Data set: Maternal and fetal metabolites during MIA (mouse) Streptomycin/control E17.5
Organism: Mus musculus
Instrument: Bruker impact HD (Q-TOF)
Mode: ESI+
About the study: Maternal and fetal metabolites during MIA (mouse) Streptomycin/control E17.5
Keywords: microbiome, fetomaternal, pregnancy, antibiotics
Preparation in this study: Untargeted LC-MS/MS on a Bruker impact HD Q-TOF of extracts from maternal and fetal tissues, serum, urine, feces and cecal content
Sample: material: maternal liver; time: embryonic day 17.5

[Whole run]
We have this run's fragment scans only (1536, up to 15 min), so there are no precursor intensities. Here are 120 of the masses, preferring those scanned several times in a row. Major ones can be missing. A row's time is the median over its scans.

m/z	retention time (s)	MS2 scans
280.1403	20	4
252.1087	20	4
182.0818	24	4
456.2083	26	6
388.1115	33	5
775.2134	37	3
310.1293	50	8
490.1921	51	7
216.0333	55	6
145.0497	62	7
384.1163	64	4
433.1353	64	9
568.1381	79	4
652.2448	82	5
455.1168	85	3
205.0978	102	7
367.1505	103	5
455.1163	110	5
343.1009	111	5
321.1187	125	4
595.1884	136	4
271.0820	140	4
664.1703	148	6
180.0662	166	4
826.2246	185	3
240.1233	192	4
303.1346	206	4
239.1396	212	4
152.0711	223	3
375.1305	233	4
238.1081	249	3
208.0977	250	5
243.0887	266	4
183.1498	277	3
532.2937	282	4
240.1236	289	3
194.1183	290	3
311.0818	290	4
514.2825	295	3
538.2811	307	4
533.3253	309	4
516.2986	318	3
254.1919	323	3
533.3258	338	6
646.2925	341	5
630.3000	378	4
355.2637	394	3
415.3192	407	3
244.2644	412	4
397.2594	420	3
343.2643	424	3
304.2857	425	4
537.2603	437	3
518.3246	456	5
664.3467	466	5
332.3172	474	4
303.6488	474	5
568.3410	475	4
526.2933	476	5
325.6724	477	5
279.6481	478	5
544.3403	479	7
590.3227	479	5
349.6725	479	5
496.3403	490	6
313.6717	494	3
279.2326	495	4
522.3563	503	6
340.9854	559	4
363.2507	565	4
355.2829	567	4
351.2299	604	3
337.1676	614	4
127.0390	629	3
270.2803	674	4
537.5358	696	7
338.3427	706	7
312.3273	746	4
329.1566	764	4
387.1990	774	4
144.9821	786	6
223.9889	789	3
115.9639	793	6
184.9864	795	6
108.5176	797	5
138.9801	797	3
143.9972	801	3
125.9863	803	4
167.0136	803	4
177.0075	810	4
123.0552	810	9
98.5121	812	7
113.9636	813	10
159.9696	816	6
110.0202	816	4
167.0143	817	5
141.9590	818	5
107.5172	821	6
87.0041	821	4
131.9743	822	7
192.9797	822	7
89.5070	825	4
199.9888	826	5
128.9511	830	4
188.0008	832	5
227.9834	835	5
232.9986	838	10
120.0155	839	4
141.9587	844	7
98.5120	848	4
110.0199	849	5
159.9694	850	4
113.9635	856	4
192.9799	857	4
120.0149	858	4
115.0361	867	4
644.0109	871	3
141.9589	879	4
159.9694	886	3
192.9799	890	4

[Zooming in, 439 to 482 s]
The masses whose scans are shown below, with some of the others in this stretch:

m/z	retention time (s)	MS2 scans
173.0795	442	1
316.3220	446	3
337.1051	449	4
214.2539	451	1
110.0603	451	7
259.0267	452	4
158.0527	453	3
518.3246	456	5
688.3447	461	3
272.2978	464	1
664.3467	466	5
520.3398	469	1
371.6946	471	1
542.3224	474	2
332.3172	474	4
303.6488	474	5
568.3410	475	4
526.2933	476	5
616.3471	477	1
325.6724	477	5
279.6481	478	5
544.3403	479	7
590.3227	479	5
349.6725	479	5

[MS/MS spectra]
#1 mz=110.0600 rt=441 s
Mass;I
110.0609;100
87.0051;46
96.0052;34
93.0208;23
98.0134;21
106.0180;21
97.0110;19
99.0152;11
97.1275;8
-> Ion formula probably C6H8NO+. This scan alone may not settle the call. Some main peaks are unassigned, so the spectrum may be mixed.

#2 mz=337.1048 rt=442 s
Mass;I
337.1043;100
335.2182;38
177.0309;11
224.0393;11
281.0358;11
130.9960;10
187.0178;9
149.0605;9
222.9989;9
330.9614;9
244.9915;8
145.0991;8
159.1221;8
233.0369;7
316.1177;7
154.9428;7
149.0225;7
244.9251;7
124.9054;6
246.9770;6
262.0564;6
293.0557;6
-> Ion formula probably C18H18NaO5+.

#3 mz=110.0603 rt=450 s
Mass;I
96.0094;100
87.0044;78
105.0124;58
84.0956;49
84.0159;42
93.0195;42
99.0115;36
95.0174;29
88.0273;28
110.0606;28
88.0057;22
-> Ion formula probably C6H8NO+. This scan alone may not settle the call. Some main peaks are unassigned, so the spectrum may be mixed.

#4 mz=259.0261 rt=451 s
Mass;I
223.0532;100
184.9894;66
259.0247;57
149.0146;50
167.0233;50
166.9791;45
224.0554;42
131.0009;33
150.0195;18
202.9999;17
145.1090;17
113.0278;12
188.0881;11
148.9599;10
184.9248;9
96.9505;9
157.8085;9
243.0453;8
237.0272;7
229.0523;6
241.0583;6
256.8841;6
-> Likely metal adduct ion. Estimated probability 0.63.

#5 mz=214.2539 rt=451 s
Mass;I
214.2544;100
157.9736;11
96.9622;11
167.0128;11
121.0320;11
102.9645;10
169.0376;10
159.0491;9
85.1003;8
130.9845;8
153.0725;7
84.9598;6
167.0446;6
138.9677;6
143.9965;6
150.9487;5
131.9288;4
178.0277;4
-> Ion formula probably C14H32N+. This scan alone may not settle the call.

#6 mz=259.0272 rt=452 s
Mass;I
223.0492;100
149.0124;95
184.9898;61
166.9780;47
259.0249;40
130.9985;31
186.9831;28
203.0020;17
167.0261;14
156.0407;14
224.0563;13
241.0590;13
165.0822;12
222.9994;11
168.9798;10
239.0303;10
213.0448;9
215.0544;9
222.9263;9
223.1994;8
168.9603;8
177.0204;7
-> Likely metal adduct ion. Estimated probability 0.63.

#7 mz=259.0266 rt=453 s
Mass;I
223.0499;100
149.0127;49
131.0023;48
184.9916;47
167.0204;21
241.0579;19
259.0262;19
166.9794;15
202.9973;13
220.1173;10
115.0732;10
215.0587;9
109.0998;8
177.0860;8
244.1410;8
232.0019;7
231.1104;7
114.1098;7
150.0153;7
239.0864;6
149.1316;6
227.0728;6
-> Likely metal adduct ion. Estimated probability 0.63.

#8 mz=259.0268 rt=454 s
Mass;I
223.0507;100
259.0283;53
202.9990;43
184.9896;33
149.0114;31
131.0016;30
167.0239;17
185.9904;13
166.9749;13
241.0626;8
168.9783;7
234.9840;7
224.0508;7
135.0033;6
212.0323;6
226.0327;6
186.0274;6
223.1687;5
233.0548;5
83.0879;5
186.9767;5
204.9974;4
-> Likely iron adduct ion: FeC9H15O5+. Estimated probability 0.80.

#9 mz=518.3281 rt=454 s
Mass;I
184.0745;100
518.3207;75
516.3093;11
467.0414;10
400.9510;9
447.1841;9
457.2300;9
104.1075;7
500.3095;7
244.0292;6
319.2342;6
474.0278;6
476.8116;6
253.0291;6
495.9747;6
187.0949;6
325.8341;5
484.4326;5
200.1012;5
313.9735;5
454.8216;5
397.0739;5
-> Probably LPC 18:3, C26H48NO7P, as [M+H]+. This scan alone may not settle the call. Estimated probability 0.78.
Fragment ions: 104.1075 C5H14NO+; 184.0745 C5H15NO4P+; 518.3207 precursor

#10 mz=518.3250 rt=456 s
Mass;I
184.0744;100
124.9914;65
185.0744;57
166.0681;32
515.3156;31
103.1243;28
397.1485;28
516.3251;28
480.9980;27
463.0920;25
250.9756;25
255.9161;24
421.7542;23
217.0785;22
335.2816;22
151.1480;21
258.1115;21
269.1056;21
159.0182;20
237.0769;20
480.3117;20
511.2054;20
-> Ion formula probably C26H49NO7P+.

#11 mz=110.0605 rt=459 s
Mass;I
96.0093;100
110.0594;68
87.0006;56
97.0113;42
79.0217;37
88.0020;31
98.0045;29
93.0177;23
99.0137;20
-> Ion formula probably C6H8NO+. Some main peaks are unassigned, so the spectrum may be mixed.

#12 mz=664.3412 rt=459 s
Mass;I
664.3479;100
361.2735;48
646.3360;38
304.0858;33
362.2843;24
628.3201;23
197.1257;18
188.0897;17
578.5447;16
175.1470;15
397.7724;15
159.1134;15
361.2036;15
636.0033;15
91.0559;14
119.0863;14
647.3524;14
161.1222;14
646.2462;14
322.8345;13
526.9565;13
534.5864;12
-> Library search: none. No formula scored well. Neutral losses: 2 H2O to 628.3201. By mass alone: 119.0863 C9H11+.

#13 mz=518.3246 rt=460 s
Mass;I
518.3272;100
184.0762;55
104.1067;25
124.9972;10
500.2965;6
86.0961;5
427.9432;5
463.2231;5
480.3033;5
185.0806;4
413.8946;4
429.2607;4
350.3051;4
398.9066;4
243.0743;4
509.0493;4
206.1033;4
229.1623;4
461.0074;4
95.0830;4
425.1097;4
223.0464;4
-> Probably LPC 18:3, C26H48NO7P, as [M+H]+. Estimated probability 0.71.
Fragment ions: 86.0961 C5H12N+; 104.1067 C5H14NO+; 184.0762 C12H10NO+; 350.3051 C22H40NO2+; 518.3272 precursor

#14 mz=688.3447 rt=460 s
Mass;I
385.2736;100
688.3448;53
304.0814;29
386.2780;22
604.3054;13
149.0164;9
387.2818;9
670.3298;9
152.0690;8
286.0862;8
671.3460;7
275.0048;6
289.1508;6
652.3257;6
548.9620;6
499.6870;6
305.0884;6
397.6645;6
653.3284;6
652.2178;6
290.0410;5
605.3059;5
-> Ion formula probably C33H55NO12P+. This scan alone may not settle the call. Estimated probability 0.67.
Candidates for C33H54NO12P [M+H]+, with the chance of each: CCC=CCC=CCC=CCC=CCC=CCC=CCCC(=O)OC(CO)COP(=O)(O)OCCNCC1(O)OCC(O)C(O)C1O (0.24); CCC=CCC=CCC=CCC=CCC=CCC=CCCC(=O)OCC(O)COP(=O)(O)OCCNCC1(O)OCC(O)C(O)C1O (0.21); not listed (0.55)
Fragment ions: 305.0884 C12H17O9+; 604.3054 C32H47NO8P+; 652.3257 C33H51NO10P+ (loss of 2 H2O); 688.3448 precursor

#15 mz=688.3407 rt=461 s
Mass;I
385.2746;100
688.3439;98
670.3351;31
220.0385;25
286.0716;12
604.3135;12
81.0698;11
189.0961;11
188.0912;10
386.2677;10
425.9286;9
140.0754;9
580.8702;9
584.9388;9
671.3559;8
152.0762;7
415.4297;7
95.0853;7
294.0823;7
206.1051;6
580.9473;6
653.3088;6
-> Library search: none. No formula scored well. By mass alone: 81.0698 C6H9+.

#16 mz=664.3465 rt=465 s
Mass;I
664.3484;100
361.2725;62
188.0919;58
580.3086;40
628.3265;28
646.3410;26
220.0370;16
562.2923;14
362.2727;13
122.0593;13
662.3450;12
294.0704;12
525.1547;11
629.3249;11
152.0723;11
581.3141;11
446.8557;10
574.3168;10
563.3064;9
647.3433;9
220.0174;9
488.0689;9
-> C31H55NO12P+; most likely C31H54NO12P as [M+H]+. No structure assigned. This scan alone may not settle the call. Estimated probability 0.76.
Candidates for C31H54NO12P [M+H]+, with the chance of each: CCCCCC=CCC=CCC=CCC=CCCCC(=O)OC(CO)COP(=O)(O)OCCNCC1(O)OCC(O)C(O)C1O (in silico) (0.09); CCCCCC=CCC=CCC=CCC=CCCCC(=O)OCC(O)COP(=O)(O)OCCNCC1(O)OCC(O)C(O)C1O (in silico) (0.05); not listed (0.86)
Fragment ions: 122.0593 C7H8NO+; 188.0919 C8H14NO4+; 220.0174 C10H7NO3P+; 220.0370 C7H11NO5P+; 361.2725 C23H37O3+; 362.2727 C22H36NO3+; 562.2923 C30H45NO7P+; 574.3168 C28H49NO9P+ (loss of C3H6O3); 628.3265 C31H51NO10P+ (loss of 2 H2O); 646.3410 C31H53NO11P+ (loss of H2O)

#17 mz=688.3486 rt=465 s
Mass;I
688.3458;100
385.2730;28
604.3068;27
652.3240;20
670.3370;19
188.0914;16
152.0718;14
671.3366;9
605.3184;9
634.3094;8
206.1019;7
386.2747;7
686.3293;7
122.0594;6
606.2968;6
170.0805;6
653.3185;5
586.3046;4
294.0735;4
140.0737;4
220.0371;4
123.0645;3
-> Ion formula probably C33H55NO12P+. Estimated probability 0.60.
Candidates for C33H54NO12P [M+H]+, with the chance of each: CCC=CCC=CCC=CCC=CCC=CCC=CCCC(=O)OC(CO)COP(=O)(O)OCCNCC1(O)OCC(O)C(O)C1O (0.18); CCC=CCC=CCC=CCC=CCC=CCC=CCCC(=O)OCC(O)COP(=O)(O)OCCNCC1(O)OCC(O)C(O)C1O (0.18); not listed (0.64)
Fragment ions: 122.0594 C7H8NO+; 123.0645 C4H11O4+; 152.0718 C8H10NO2+; 170.0805 C8H12NO3+; 188.0914 C8H14NO4+; 206.1019 C8H16NO5+; 220.0371 C7H11NO5P+; 294.0735 C10H17NO7P+; 604.3068 C32H47NO8P+; 652.3240 C33H51NO10P+ (loss of 2 H2O); 670.3370 C33H53NO11P+ (loss of H2O); 688.3458 precursor

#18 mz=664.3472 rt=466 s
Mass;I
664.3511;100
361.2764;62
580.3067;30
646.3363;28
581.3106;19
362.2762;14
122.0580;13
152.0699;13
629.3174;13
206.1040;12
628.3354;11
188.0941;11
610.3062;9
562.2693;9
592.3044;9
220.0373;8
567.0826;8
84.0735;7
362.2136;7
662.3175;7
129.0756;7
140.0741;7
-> C31H55NO12P+; most likely C31H54NO12P as [M+H]+. No structure assigned. This scan alone may not settle the call. Estimated probability 0.74.
Candidates for C31H54NO12P [M+H]+, with the chance of each: CCCCCC=CCC=CCC=CCC=CCCCC(=O)OC(CO)COP(=O)(O)OCCNCC1(O)OCC(O)C(O)C1O (in silico) (0.09); CCCCCC=CCC=CCC=CCC=CCCCC(=O)OCC(O)COP(=O)(O)OCCNCC1(O)OCC(O)C(O)C1O (in silico) (0.05); not listed (0.86)
Fragment ions: 152.0699 C8H10NO2+; 206.1040 C8H16NO5+; 220.0373 C7H11NO5P+; 361.2764 C23H37O3+; 362.2136 C24H28NO2+; 580.3067 C30H47NO8P+; 581.3106 C27H50O11P+ (loss of C4H5NO); 592.3044 C31H47NO8P+; 646.3363 C31H53NO11P+ (loss of H2O); 664.3511 precursor

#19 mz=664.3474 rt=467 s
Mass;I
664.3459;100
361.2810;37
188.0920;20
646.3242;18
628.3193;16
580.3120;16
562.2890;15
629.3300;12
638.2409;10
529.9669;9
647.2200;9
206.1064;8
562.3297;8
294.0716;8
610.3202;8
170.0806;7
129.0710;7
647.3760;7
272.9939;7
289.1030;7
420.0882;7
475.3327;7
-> Ion formula probably C31H55NO12P+. This scan alone may not settle the call.

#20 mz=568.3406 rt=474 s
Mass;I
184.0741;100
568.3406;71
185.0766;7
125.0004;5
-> The ion is C30H51NO7P+. Estimated probability 0.99. Likely class: Glycerophospholipids.
Fragment ions: 125.0004 C2H6O4P+; 184.0741 C5H15NO4P+; 568.3406 precursor

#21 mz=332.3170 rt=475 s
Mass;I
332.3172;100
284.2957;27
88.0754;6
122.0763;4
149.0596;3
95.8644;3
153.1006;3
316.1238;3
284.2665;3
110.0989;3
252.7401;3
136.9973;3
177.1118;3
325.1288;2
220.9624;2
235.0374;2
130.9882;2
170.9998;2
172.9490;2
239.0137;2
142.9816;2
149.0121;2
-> Ion formula probably C19H42NO3+. Estimated probability 0.57.
Fragment ions: 88.0754 C4H10NO+; 284.2957 C18H38NO+ (loss of CH4O2); 332.3172 precursor

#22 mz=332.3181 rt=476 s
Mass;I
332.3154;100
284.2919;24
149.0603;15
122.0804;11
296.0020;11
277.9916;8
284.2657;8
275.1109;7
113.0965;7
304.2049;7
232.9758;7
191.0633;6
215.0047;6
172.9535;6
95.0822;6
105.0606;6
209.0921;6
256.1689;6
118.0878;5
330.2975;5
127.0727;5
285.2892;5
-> Ion formula probably C19H42NO3+. This scan alone may not settle the call.

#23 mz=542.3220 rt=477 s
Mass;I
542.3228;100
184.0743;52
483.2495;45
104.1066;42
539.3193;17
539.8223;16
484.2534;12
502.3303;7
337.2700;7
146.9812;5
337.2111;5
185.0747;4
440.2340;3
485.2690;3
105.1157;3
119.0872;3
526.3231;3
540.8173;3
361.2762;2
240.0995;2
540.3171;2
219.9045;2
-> The ion is C26H50NNaO7P+. Estimated probability 0.98. Likely class: Glycerophospholipids.
Fragment ions: 104.1066 C5H14NO+; 146.9812 C2H5NaO4P+; 337.2700 C19H38NaO3+; 361.2762 C23H37O3+; 483.2495 C23H41NaO7P+ (loss of C3H9N); 542.3228 precursor

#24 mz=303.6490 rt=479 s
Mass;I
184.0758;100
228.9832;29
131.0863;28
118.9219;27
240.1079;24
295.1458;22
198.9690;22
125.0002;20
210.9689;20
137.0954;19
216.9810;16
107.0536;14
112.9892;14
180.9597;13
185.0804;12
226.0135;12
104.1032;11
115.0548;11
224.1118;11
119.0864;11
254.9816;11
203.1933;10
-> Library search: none. No formula scored well.

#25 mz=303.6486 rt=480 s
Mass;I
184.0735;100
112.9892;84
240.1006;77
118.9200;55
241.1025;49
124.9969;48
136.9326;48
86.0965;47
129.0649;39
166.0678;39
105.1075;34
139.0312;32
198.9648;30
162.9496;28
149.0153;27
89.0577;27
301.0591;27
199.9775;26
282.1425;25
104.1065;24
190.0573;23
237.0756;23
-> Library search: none. No formula scored well. By mass alone: 86.0965 C5H12N+.

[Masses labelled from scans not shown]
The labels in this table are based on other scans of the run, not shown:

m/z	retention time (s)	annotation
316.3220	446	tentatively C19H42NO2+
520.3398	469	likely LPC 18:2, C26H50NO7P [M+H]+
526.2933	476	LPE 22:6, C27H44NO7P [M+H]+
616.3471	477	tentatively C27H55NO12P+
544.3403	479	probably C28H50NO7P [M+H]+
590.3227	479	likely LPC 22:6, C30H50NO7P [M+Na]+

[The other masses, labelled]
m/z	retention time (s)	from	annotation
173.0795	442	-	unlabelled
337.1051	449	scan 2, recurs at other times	tentatively C18H18NaO5+ (perhaps background, or a peak's tail)
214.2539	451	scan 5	tentatively C14H32N+
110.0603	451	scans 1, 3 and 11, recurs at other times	tentatively C6H8NO+ (the spectrum may be mixed) (perhaps background, or a peak's tail)
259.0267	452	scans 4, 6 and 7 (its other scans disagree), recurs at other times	probably a metal adduct ion (perhaps background, or a peak's tail)
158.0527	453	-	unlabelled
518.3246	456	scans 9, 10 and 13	likely LPC 18:3, C26H48NO7P [M+H]+
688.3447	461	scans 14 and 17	tentatively C33H55NO12P+
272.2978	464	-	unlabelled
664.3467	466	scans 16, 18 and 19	probably C31H54NO12P [M+H]+
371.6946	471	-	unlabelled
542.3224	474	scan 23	C26H50NNaO7P+
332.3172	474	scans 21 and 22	tentatively C19H42NO3+
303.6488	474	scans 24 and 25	unlabelled
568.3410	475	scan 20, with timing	probably [M+H]+ of the molecule that gives 590.3227 (likely LPC 22:6)
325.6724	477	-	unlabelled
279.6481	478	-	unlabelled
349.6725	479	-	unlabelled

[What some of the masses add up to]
- At 479 s, 2 masses probably come from one molecule, likely LPC 22:6 (C30H50NO7P): 590.3227 [M+Na]+ and 568.3410 [M+H]+.